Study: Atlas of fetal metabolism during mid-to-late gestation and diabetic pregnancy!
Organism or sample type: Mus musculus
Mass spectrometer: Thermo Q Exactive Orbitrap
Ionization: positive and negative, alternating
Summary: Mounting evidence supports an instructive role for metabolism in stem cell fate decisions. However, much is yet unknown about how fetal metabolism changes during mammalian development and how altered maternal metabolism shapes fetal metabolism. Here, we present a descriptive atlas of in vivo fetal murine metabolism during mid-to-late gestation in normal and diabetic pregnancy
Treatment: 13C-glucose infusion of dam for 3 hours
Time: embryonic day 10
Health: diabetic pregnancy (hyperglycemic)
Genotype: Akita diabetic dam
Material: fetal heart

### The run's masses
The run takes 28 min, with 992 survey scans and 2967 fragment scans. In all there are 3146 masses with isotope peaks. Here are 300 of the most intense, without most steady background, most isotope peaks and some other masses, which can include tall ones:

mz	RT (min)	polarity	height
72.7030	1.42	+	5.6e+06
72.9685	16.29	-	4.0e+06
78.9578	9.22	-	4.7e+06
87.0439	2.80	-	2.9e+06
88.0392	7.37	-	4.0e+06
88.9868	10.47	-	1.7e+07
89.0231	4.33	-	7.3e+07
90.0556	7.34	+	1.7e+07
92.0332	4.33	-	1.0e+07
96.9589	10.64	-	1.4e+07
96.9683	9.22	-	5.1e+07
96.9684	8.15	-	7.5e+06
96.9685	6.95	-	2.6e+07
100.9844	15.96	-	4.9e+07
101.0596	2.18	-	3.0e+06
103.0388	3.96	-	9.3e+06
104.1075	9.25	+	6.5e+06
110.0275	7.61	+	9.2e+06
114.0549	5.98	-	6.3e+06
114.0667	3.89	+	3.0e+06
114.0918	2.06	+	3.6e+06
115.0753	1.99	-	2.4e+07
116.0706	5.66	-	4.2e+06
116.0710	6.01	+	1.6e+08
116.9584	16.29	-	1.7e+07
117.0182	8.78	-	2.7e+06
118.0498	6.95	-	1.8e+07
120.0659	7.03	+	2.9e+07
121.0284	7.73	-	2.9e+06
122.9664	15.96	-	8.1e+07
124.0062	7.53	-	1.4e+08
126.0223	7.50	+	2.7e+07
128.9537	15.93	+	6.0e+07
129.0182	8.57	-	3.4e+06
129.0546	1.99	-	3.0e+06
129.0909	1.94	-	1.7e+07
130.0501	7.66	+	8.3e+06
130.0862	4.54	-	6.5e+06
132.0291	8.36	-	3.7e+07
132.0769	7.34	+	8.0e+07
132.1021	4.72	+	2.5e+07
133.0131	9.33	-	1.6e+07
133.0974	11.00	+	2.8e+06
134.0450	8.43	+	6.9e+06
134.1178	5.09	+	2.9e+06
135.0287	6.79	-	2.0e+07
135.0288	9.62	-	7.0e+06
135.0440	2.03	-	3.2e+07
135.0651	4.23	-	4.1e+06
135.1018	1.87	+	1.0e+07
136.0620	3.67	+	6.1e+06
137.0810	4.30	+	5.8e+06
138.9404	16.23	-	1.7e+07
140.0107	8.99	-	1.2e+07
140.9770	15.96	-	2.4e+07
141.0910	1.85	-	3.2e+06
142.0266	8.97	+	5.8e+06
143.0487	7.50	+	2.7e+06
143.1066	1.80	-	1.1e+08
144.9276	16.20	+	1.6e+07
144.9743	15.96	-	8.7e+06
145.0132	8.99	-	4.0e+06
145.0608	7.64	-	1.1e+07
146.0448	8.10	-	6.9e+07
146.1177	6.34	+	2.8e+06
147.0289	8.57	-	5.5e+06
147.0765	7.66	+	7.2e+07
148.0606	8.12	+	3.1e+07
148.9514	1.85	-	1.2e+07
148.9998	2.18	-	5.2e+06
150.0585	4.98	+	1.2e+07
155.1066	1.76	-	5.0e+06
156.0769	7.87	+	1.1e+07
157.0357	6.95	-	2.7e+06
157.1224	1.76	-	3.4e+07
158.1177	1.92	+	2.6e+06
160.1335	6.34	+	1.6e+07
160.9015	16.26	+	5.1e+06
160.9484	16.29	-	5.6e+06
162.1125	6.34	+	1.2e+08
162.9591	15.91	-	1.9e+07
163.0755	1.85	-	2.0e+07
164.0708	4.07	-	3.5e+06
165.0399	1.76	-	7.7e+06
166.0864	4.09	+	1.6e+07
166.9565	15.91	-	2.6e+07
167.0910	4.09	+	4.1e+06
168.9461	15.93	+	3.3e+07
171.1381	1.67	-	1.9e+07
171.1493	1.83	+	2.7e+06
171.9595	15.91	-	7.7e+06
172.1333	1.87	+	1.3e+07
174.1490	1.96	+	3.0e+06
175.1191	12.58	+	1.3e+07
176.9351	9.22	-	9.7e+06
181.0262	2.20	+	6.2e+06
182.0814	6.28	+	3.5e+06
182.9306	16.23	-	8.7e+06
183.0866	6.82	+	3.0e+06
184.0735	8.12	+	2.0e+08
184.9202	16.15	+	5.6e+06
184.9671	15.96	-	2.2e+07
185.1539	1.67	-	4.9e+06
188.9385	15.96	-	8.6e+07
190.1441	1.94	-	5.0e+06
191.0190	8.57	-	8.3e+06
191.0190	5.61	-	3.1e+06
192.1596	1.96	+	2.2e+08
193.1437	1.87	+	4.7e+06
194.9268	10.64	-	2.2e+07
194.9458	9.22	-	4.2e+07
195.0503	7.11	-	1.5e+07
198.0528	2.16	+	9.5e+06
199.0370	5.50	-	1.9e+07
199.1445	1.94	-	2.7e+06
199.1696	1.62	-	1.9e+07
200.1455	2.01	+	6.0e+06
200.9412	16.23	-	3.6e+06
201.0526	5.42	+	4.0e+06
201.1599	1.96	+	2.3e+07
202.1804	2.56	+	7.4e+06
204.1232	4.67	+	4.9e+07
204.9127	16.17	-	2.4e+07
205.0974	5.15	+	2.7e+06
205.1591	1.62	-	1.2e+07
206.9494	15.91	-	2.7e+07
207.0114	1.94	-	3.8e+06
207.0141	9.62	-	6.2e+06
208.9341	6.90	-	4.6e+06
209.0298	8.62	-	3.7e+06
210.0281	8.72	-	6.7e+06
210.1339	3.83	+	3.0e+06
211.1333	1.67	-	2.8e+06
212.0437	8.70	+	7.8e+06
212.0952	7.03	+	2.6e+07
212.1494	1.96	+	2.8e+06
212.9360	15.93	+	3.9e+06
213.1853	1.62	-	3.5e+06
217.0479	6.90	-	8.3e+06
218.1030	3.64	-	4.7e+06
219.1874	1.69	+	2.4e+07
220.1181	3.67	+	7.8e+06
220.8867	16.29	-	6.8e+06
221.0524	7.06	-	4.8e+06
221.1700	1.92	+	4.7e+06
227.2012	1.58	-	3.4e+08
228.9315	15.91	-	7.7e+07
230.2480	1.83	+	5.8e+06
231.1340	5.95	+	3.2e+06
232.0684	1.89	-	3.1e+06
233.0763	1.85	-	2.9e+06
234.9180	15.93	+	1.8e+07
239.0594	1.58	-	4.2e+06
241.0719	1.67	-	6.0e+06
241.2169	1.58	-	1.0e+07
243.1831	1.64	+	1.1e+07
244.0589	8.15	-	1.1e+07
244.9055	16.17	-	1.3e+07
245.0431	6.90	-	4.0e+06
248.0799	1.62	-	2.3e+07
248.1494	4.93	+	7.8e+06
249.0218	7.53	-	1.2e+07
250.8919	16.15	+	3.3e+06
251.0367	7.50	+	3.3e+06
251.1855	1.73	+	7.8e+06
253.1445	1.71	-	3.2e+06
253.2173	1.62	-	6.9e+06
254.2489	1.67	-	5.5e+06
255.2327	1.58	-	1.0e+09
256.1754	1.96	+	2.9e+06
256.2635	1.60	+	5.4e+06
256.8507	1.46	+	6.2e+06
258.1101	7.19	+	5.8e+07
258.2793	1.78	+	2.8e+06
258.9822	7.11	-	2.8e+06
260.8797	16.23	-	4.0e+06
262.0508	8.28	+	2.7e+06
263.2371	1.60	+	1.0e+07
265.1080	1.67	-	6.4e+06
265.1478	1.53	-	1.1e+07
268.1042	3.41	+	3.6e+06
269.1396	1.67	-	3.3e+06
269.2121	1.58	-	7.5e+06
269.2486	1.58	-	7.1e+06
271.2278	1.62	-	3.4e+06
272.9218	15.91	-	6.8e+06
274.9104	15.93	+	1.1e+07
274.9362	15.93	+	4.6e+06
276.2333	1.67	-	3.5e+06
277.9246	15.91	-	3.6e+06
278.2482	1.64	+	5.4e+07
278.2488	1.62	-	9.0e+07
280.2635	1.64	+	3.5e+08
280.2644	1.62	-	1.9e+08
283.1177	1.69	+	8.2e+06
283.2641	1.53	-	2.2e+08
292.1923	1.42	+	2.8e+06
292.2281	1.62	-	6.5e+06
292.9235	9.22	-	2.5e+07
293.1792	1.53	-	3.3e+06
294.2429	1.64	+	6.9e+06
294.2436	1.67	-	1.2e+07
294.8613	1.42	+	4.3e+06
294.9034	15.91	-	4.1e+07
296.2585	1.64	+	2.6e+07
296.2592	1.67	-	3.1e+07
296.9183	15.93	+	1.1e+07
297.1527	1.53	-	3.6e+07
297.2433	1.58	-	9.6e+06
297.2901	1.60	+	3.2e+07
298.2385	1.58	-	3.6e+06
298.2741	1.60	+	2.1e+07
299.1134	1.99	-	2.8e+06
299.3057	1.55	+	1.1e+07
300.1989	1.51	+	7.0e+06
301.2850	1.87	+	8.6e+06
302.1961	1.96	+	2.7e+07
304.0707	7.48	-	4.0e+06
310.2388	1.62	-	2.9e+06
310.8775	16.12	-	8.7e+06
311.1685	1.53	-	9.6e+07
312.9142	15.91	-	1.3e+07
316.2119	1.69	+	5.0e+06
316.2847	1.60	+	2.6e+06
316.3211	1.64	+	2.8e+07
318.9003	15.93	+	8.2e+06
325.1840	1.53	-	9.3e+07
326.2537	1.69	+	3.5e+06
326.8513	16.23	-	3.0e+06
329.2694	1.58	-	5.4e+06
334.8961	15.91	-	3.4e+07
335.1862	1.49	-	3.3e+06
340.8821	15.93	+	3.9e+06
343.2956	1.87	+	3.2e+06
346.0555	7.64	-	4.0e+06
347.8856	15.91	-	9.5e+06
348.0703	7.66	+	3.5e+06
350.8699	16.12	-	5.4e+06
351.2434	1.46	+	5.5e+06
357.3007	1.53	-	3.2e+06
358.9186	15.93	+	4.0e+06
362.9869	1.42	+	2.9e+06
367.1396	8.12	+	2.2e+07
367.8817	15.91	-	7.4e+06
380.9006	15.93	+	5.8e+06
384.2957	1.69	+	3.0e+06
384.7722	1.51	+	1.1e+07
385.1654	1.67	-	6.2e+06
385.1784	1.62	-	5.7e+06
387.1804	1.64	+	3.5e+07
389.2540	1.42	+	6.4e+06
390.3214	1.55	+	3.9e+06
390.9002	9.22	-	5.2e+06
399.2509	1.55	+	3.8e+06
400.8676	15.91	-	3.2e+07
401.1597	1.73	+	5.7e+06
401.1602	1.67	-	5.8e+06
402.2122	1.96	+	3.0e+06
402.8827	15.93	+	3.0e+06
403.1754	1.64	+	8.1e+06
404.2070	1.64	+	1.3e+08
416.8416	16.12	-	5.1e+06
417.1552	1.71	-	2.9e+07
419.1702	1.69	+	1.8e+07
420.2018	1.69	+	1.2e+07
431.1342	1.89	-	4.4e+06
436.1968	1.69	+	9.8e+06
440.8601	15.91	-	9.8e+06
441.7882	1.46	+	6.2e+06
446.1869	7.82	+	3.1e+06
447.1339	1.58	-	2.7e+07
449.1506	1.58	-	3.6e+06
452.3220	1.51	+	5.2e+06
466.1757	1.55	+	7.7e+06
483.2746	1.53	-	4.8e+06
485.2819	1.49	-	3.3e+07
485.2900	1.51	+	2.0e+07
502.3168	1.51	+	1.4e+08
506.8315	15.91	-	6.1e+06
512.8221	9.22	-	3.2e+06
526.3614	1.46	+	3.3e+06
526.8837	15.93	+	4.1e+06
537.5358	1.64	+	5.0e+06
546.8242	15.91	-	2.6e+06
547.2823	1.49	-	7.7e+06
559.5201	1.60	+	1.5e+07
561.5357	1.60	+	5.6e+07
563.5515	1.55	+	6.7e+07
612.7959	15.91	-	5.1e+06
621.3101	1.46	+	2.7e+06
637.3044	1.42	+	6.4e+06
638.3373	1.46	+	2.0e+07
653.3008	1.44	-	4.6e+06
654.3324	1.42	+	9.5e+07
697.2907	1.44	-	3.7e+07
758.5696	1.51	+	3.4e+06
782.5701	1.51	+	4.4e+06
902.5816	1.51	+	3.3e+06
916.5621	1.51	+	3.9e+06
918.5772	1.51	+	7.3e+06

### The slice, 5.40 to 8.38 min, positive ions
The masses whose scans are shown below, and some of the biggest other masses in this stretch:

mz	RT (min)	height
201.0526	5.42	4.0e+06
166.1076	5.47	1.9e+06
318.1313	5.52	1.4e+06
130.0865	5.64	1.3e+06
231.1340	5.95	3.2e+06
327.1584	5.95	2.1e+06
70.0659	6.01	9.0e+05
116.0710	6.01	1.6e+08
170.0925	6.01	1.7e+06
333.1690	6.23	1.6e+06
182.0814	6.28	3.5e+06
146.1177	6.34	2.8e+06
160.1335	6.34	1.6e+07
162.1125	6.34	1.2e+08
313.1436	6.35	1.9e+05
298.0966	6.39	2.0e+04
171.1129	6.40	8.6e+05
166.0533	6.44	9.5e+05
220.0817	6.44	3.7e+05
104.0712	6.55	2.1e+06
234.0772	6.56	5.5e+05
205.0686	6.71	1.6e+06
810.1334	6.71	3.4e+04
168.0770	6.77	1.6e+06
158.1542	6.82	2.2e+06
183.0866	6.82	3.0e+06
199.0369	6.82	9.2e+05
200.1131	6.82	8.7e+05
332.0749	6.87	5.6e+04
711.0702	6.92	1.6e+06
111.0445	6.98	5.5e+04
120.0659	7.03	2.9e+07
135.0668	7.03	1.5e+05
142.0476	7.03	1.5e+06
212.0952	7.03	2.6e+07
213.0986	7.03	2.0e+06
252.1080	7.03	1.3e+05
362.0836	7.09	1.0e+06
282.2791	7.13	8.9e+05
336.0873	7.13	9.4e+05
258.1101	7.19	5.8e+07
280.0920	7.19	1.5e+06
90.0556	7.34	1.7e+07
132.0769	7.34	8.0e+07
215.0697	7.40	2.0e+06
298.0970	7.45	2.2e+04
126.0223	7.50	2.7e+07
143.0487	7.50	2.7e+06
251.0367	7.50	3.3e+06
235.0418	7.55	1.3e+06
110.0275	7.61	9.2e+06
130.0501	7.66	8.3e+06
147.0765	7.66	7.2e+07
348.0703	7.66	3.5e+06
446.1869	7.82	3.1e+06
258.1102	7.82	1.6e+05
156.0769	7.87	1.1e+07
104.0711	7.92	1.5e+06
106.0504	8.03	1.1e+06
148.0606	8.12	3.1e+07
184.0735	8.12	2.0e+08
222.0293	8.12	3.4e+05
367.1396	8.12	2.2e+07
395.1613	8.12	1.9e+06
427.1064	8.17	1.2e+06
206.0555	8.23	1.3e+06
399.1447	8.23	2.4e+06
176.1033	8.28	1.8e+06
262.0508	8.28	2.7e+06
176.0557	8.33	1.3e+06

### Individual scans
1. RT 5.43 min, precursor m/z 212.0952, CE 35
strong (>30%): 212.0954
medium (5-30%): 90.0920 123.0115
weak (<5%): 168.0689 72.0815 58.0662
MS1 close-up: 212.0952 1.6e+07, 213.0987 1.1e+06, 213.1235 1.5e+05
Ion formula C7H18NO4S+; adduct and structure open. Likely class: Organic sulfonic acids and derivatives.
Assigned peaks:
  212.0954: precursor
  168.0689: C5H14NO3S+ loss of C2H4O
  123.0115: C3H7O3S+ loss of C4H11NO
  90.0920: C4H12NO+
  72.0815: C4H10N+
  58.0662: C3H8N+

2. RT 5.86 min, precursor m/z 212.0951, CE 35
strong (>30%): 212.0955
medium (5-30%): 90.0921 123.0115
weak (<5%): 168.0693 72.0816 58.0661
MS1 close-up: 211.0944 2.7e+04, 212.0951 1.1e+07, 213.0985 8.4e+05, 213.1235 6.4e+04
Ion formula C7H18NO4S+; adduct and structure open.
Assigned peaks:
  212.0955: precursor
  168.0693: C5H14NO3S+ loss of C2H4O
  123.0115: C3H7O3S+ loss of C4H11NO
  90.0921: C4H12NO+
  72.0816: C4H10N+
  58.0661: C3H8N+

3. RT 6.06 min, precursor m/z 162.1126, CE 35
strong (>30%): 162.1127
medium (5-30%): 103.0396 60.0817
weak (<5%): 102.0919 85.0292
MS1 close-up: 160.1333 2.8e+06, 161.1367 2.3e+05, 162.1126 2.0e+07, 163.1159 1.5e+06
Ion formula C7H16NO3+; adduct and structure open.
Assigned peaks:
  162.1127: precursor
  103.0396: C4H7O3+ loss of C3H9N
  102.0919: C5H12NO+ loss of C2H4O2
  85.0292: C4H5O2+
  60.0817: C3H10N+

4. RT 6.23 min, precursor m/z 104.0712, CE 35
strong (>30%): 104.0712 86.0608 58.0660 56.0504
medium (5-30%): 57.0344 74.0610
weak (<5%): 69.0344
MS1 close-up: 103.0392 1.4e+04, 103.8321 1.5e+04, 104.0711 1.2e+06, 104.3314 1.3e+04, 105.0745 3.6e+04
[M+H]+ of C4H9NO2; best candidate, uncertain: 3-aminoisobutanoic acid, CC(CN)C(=O)O. Likely class: Carboxylic acids and derivatives.
Possible structures for C4H9NO2 [M+H]+ (probability):
  0.66 3-aminoisobutanoic acid, CC(CN)C(=O)O
  0.34 none of these
Assigned peaks:
  104.0712: precursor
  86.0608: C4H8NO+ loss of H2O
  74.0610: C3H8NO+ loss of CH2O
  69.0344: C4H5O+ loss of H2O + NH3
  58.0660: C3H8N+ loss of CH2O2
  57.0344: C3H5O+ loss of CH5NO
  56.0504: C3H6N+ loss of CH4O2

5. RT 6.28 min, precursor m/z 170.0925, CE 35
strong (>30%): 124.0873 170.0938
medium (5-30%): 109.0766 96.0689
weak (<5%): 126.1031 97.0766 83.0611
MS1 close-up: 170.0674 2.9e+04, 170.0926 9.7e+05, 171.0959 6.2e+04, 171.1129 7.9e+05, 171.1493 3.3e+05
Likely 1-Methyl-L-histidine, Cn1cnc(CC(N)C(=O)O)c1 (C7H11N3O2, [M+H]+).
Possible structures for C7H11N3O2 [M+H]+ (probability):
  0.79 1-Methyl-L-histidine, Cn1cnc(CC(N)C(=O)O)c1
  0.04 3-methylhistidine, Cn1cncc1CC(N)C(=O)O
  0.17 none of these
Assigned peaks:
  170.0938: precursor
  126.1031: C6H12N3+ loss of CO2
  124.0873: C6H10N3+ loss of CH2O2
  109.0766: C6H9N2+ loss of CH3NO2

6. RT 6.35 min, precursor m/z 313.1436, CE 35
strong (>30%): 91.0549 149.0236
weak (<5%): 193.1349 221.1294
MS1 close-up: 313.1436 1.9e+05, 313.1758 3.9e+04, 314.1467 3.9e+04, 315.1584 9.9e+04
[M+H]+ of C19H20O4; probably Benzyl butyl phthalate, CCCCOC(=O)c1ccccc1C(=O)OCc1ccccc1 or a near isomer.
Assigned peaks:
  149.0236: C8H5O3+
  91.0549: C7H7+

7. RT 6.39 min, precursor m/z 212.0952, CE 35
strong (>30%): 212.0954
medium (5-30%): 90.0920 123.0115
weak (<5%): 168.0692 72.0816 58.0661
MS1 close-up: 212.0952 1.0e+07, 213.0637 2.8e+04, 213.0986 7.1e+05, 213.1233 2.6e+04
Ion formula C7H18NO4S+; adduct and structure open. Likely class: Organic sulfonic acids and derivatives.
Assigned peaks:
  212.0954: precursor
  168.0692: C5H14NO3S+ loss of C2H4O
  123.0115: C3H7O3S+ loss of C4H11NO
  90.0920: C4H12NO+
  72.0816: C4H10N+
  58.0661: C3H8N+

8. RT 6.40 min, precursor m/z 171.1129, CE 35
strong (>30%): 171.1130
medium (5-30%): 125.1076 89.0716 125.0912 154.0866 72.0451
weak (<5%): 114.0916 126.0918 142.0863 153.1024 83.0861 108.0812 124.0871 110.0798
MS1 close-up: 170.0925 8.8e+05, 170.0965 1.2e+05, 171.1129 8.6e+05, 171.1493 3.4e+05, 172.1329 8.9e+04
Ion formula C8H15N2O2+; adduct and structure open.
Possible structures for C8H14N2O2 [M+H]+ (probability):
  0.10 1,5-diazecane-2,6-dione, O=C1CCCCNC(=O)CCN1
  0.90 none of these
Assigned peaks:
  171.1130: precursor
  154.0866: C8H12NO2+ loss of NH3
  153.1024: C8H13N2O+ loss of H2O
  142.0863: C7H12NO2+ loss of CH3N
  126.0918: C7H12NO+ loss of CH3NO
  125.1076: C7H13N2+ loss of CH2O2
  114.0916: C6H12NO+ loss of C2H3NO
  108.0812: C7H10N+ loss of CH5NO2
  89.0716: C3H9N2O+ loss of C5H6O
  83.0861: C6H11+ loss of C2H4N2O2
  72.0451: C3H6NO+ loss of C5H9NO

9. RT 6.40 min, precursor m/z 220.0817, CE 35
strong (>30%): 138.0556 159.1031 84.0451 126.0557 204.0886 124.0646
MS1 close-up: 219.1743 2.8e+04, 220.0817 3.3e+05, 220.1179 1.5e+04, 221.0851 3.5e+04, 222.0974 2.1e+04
Ion formula probably C8H14NO6+.
Possible structures for C8H15NO7 [M+H-H2O]+ (probability):
  0.16 O=C(CO)NC1C(O)OC(CO)C(O)C1O
  0.84 none of these
Assigned peaks:
  138.0556: C7H8NO2+
  126.0557: C6H8NO2+ loss of C2H6O4
  84.0451: C4H6NO+

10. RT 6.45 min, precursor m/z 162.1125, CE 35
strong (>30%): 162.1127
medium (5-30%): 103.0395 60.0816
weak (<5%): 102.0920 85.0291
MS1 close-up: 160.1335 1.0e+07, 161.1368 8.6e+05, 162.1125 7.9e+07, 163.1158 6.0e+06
Ion formula C7H16NO3+; adduct and structure open.
Assigned peaks:
  162.1127: precursor
  103.0395: C4H7O3+ loss of C3H9N
  102.0920: C5H12NO+ loss of C2H4O2
  85.0291: C4H5O2+
  60.0816: C3H10N+

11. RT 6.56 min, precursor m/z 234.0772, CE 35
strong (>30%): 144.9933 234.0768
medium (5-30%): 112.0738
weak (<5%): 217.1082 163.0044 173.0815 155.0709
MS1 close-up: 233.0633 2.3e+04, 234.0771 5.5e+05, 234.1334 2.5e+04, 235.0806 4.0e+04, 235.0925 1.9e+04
[M+Na]+ of C7H17NO4S; best candidate, uncertain: C[N+](C)(CCO)CCCS(=O)(=O)[O-].
Possible structures for C7H17NO4S [M+Na]+ (probability):
  0.59 C[N+](C)(CCO)CCCS(=O)(=O)[O-]
  0.41 none of these
Assigned peaks:
  234.0768: precursor
  163.0044: C3H8NaO4S+ loss of C4H9N
  144.9933: C3H6NaO3S+ loss of C4H11NO
  112.0738: C4H11NNaO+

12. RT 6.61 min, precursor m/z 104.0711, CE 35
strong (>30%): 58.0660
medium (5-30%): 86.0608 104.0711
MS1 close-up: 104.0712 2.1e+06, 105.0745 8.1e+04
Likely 3-aminoisobutanoic acid, CC(CN)C(=O)O (C4H9NO2, [M+H]+).
Possible structures for C4H9NO2 [M+H]+ (probability):
  0.70 3-aminoisobutanoic acid, CC(CN)C(=O)O
  0.30 none of these
Assigned peaks:
  104.0711: precursor
  86.0608: C4H8NO+ loss of H2O
  58.0660: C3H8N+ loss of CH2O2

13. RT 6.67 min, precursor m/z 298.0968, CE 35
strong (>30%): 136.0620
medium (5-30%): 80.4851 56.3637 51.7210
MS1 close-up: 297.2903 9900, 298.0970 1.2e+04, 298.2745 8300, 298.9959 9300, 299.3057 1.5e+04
[M+H]+ of C11H15N5O3S; best candidate, uncertain: 5'-methylthioadenosine, CSCC1OC(n2cnc3c(N)ncnc32)C(O)C1O. This scan alone may not settle the call. The spectrum may be mixed.
Possible structures for C11H15N5O3S [M+H]+ (probability):
  0.58 5'-methylthioadenosine, CSCC1OC(n2cnc3c(N)ncnc32)C(O)C1O
  0.06 CSC1C(O)C(CO)OC1n1cnc2c(N)ncnc21
  0.36 none of these
Assigned peaks:
  136.0620: C5H6N5+

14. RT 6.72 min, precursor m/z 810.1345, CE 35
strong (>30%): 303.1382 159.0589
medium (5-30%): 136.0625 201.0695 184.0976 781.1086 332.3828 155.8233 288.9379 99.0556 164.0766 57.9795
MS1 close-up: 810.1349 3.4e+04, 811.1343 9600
Likely Acetyl-CoA, CC(=O)SCCNC(=O)CCNC(=O)C(O)C(C)(C)COP(=O)(O)OP(=O)(O)OCC1OC(n2cnc3c(N)ncnc32)C(O)C1OP(=O)(O)O (C23H38N7O17P3S, [M+H]+). Likely class: Fatty Acyls.
Possible structures for C23H38N7O17P3S [M+H]+ (probability):
  0.80 Acetyl-CoA, CC(=O)SCCNC(=O)CCNC(=O)C(O)C(C)(C)COP(=O)(O)OP(=O)(O)OCC1OC(n2cnc3c(N)ncnc32)C(O)C1OP(=O)(O)O
  0.20 none of these
Assigned peaks:
  781.1086: C22H36N6O17P3S+ loss of CH3N
  159.0589: C6H11N2OS+
  136.0625: C5H6N5+ protonated adenine
  99.0556: C4H7N2O+

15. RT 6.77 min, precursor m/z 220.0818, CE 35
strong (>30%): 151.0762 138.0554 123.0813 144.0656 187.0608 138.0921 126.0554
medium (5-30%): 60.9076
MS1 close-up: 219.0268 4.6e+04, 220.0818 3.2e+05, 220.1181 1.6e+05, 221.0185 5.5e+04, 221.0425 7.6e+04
Ion formula C8H14NO6+; adduct and structure open. This scan alone may not settle the call.

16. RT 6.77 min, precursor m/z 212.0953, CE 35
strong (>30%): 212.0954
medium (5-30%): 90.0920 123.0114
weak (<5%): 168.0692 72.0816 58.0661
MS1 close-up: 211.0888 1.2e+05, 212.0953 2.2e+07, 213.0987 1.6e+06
Ion formula C7H18NO4S+; adduct and structure open.
Assigned peaks:
  212.0954: precursor
  168.0692: C5H14NO3S+ loss of C2H4O
  123.0114: C3H7O3S+ loss of C4H11NO
  90.0920: C4H12NO+
  72.0816: C4H10N+
  58.0661: C3H8N+

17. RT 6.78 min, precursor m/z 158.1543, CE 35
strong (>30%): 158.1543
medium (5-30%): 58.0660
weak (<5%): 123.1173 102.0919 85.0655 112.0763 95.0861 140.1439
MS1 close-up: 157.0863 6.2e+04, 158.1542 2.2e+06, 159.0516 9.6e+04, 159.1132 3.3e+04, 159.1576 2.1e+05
Likely 2,2,6,6-Tetramethyl-4-piperidinol, CC1(C)CC(O)CC(C)(C)N1 (C9H19NO, [M+H]+).
Possible structures for C9H19NO [M+H]+ (probability):
  0.76 2,2,6,6-Tetramethyl-4-piperidinol, CC1(C)CC(O)CC(C)(C)N1
  0.24 none of these
Assigned peaks:
  158.1543: precursor
  140.1439: C9H18N+ loss of H2O
  123.1173: C9H15+ loss of H2O + NH3
  102.0919: C5H12NO+ loss of C4H8
  95.0861: C7H11+
  85.0655: C5H9O+ loss of C4H11N
  58.0660: C3H8N+

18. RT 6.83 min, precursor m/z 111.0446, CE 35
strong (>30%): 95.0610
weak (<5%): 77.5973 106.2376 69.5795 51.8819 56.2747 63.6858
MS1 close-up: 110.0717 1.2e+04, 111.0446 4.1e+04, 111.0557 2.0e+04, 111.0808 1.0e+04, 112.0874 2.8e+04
Ion formula probably C6H7O2+. May be an in-source fragment. Much of the strong signal is not assigned to this ion.

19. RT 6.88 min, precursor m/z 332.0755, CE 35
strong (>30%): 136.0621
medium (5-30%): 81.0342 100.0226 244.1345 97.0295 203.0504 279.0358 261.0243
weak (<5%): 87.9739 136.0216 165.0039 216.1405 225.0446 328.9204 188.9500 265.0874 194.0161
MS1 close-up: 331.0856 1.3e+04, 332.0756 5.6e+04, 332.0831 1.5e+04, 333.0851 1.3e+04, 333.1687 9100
By mass alone: 97.0295 C5H5O2+, 81.0342 C5H5O+. Formula: undetermined. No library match.

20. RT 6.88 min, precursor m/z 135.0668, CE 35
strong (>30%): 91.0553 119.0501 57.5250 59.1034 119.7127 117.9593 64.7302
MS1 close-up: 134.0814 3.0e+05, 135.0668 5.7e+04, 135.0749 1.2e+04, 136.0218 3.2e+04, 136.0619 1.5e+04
Ion formula probably C6H7N4+. Much of the strong signal is not assigned to this ion.

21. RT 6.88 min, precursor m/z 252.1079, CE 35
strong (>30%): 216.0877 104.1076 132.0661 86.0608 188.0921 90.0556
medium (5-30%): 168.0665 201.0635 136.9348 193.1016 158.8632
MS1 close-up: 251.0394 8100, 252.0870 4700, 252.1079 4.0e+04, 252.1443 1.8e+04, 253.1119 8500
Ion formula probably C9H18NO7+.
Possible structures for C9H17NO7 [M+H]+ (probability):
  0.25 N-(1-deoxy-fructopyranos-1-yl)-alanine betaine, CC(NCC1(O)OCC(O)C(O)C1O)C(=O)O
  0.16 N-(1-Deoxy-1-fructosyl)alanine, CC(NCC1(O)OC(CO)C(O)C1O)C(=O)O
  0.59 none of these
Assigned peaks:
  216.0877: C9H14NO5+ loss of 2 H2O
  201.0635: C8H11NO5+•
  188.0921: C8H14NO4+ loss of CH2O2 + H2O
  168.0665: C8H10NO3+
  132.0661: C5H10NO3+
  104.1076: C5H14NO+
  90.0556: C3H8NO2+
  86.0608: C4H8NO+

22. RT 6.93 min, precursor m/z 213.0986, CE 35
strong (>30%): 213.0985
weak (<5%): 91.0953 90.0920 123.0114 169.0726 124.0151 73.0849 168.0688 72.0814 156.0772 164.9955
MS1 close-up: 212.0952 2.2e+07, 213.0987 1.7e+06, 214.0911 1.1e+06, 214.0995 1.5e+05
Ion formula C7H18NO4S+; adduct and structure open. The selected precursor is its M+1 isotope peak.

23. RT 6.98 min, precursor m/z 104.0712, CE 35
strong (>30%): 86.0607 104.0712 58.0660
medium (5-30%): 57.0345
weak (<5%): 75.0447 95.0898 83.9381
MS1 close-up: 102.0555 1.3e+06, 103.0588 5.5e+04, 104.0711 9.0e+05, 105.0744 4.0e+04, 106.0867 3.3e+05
[M+H]+ of C4H9NO2; best candidate, uncertain: 3-aminoisobutanoic acid, CC(CN)C(=O)O.
Possible structures for C4H9NO2 [M+H]+ (probability):
  0.69 3-aminoisobutanoic acid, CC(CN)C(=O)O
  0.31 none of these
Assigned peaks:
  104.0712: precursor
  86.0607: C4H8NO+ loss of H2O
  58.0660: C3H8N+ loss of CH2O2
  57.0345: C3H5O+ loss of CH5NO

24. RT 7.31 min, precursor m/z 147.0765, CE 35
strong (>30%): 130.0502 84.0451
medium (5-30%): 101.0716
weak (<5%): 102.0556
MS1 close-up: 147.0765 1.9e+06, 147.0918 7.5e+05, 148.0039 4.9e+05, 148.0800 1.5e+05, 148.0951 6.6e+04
Neutral formula C5H10N2O3 ([M+H]+); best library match Glutamine, SMILES NC(=O)CCC(N)C(=O)O.
Assigned peaks:
  130.0502: C5H8NO3+ loss of NH3
  102.0556: C4H8NO2+ loss of CH3NO
  101.0716: C4H9N2O+ loss of CH2O2
  84.0451: C4H6NO+ loss of CH5NO2

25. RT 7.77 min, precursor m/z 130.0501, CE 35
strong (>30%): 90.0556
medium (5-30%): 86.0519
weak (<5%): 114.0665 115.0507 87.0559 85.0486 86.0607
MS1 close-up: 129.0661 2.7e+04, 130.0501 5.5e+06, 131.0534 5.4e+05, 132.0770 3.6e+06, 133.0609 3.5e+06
This mass peaks at the same time as that of scan 24, and together they fit one molecule, C5H10N2O3, as [M+H]+ there and [M+H-NH3]+ here. So this ion is probably C5H8NO3+.

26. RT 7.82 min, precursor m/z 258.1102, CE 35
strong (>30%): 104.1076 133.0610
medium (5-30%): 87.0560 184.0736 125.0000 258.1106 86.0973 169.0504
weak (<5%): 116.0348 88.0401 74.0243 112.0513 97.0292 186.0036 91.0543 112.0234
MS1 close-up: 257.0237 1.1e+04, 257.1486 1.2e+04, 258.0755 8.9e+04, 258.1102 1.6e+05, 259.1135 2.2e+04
Ion formula C8H21NO6P+; adduct and structure open.
Assigned peaks:
  258.1106: precursor
  184.0736: C5H15NO4P+ loss of C3H6O2
  125.0000: C2H6O4P+
  116.0348: C4H6NO3+
  104.1076: C5H14NO+
  86.0973: C5H12N+

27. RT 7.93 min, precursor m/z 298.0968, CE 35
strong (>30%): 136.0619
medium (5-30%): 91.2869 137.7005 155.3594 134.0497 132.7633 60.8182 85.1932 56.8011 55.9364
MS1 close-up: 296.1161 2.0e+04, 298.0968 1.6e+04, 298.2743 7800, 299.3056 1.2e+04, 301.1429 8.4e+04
Ion formula C11H16N5O3S+; adduct and structure open. May be an in-source fragment.
Assigned peaks:
  136.0619: C5H6N5+

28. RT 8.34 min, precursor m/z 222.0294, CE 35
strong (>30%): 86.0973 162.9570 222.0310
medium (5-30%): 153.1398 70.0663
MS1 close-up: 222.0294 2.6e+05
Ion formula probably C5H14KNO4P+.
Possible structures for C5H14NO4P [M+K]+ (probability):
  0.44 Phosphocholine, C[N+](C)(C)CCOP(=O)([O-])O
  0.56 none of these
Assigned peaks:
  222.0310: precursor
  162.9570: C2H5KO4P+ loss of C3H9N
  86.0973: C5H12N+
  70.0663: C4H8N+

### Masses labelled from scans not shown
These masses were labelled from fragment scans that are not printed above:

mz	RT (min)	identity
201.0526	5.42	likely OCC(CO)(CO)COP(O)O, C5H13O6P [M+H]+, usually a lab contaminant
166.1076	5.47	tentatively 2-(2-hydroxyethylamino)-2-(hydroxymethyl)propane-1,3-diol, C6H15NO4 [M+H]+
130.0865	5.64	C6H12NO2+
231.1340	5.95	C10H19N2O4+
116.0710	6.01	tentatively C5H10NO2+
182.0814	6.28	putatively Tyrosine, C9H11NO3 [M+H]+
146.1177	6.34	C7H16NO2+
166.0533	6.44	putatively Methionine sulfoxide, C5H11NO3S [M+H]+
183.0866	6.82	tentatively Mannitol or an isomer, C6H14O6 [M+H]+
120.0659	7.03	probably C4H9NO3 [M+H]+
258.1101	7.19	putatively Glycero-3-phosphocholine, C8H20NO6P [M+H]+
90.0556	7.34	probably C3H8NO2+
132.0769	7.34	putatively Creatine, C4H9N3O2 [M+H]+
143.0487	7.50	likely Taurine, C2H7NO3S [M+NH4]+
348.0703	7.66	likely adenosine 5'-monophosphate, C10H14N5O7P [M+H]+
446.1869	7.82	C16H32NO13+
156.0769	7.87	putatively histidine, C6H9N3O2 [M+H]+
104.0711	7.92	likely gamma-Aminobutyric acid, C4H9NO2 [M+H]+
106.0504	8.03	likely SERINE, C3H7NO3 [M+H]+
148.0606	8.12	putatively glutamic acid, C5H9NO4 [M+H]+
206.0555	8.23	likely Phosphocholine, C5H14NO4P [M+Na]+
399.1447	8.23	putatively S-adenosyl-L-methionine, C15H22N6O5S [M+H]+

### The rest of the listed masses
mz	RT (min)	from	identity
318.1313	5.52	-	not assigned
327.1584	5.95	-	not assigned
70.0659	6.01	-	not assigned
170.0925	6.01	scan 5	likely 1-Methyl-L-histidine, C7H11N3O2 [M+H]+
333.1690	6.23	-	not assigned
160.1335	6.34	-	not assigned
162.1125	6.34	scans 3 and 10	C7H16NO3+
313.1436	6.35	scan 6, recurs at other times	likely Benzyl butyl phthalate or an isomer, C19H20O4 [M+H]+, usually a lab contaminant (perhaps background, or a peak's tail)
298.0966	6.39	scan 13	tentatively 5'-methylthioadenosine, C11H15N5O3S [M+H]+ (the spectrum may be mixed)
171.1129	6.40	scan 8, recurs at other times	C8H15N2O2+ (perhaps background, or a peak's tail)
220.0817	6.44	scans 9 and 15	tentatively C8H14NO6+
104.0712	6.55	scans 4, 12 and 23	likely 3-aminoisobutanoic acid, C4H9NO2 [M+H]+
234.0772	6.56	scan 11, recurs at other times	tentatively C[N+](C)(CCO)CCCS(=O)(=O)[O-], C7H17NO4S [M+Na]+, usually a lab contaminant (perhaps background, or a peak's tail)
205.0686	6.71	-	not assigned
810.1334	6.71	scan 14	likely Acetyl-CoA, C23H38N7O17P3S [M+H]+
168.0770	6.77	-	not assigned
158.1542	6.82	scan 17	likely 2,2,6,6-Tetramethyl-4-piperidinol, C9H19NO [M+H]+, usually a lab contaminant
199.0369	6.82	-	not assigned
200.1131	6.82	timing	probably [M+NH4]+ of the molecule that gives 183.0866 (tentatively Mannitol or an isomer)
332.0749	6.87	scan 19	not assigned
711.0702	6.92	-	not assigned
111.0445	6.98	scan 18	tentatively C6H7O2+ (the spectrum may be mixed)
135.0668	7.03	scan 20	tentatively C6H7N4+ (the spectrum may be mixed)
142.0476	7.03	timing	probably [M+Na]+ of the molecule that gives 120.0659 (C4H9NO3)
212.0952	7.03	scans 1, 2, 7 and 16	C7H18NO4S+
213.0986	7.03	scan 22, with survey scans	probably an isotope peak of 212.0952
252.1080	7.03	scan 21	tentatively C9H18NO7+
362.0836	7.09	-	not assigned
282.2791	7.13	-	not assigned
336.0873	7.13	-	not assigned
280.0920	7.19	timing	probably [M+Na]+ of the molecule that gives 258.1101 (putatively Glycero-3-phosphocholine)
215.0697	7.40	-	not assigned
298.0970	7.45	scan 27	C11H16N5O3S+
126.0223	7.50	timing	probably [M+H]+ of the molecule that gives 143.0487 (likely Taurine)
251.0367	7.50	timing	probably [2M+H]+ of the molecule that gives 143.0487 (likely Taurine)
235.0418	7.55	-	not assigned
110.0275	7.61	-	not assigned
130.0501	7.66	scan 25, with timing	probably [M+H-NH3]+ of the molecule that gives 147.0765 (putatively Glutamine)
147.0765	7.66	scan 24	putatively Glutamine, C5H10N2O3 [M+H]+
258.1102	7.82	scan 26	C8H21NO6P+
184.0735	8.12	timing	probably [M+H]+ of the molecule that gives 222.0293 (tentatively C5H14NO4P)
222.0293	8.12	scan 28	tentatively C5H14KNO4P+, which with 184.0735 and 367.1396 fits [M+K]+ of C5H14NO4P
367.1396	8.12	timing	probably [2M+H]+ of the molecule that gives 222.0293 (tentatively C5H14NO4P)
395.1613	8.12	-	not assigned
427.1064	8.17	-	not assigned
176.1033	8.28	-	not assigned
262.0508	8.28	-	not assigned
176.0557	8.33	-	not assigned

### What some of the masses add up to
- At 6.82 min, 2 masses probably come from one molecule, tentatively Mannitol or an isomer (C6H14O6): 183.0866 [M+H]+ and 200.1131 [M+NH4]+.
- At 7.03 min, 2 masses probably come from one molecule, C4H9NO3: 120.0659 [M+H]+ and 142.0476 [M+Na]+.
- At 7.19 min, 2 masses probably come from one molecule, putatively Glycero-3-phosphocholine (C8H20NO6P): 258.1101 [M+H]+ and 280.0920 [M+Na]+.
- At 7.50 min, 3 masses probably come from one molecule, likely Taurine (C2H7NO3S): 143.0487 [M+NH4]+, 126.0223 [M+H]+ and 251.0367 [2M+H]+.
- At 7.66 min, 2 masses probably come from one molecule, putatively Glutamine (C5H10N2O3): 147.0765 [M+H]+ and 130.0501 [M+H-NH3]+.
- At 8.12 min, 3 masses probably come from one molecule, C5H14NO4P: 222.0293 [M+K]+, 184.0735 [M+H]+ and 367.1396 [2M+H]+.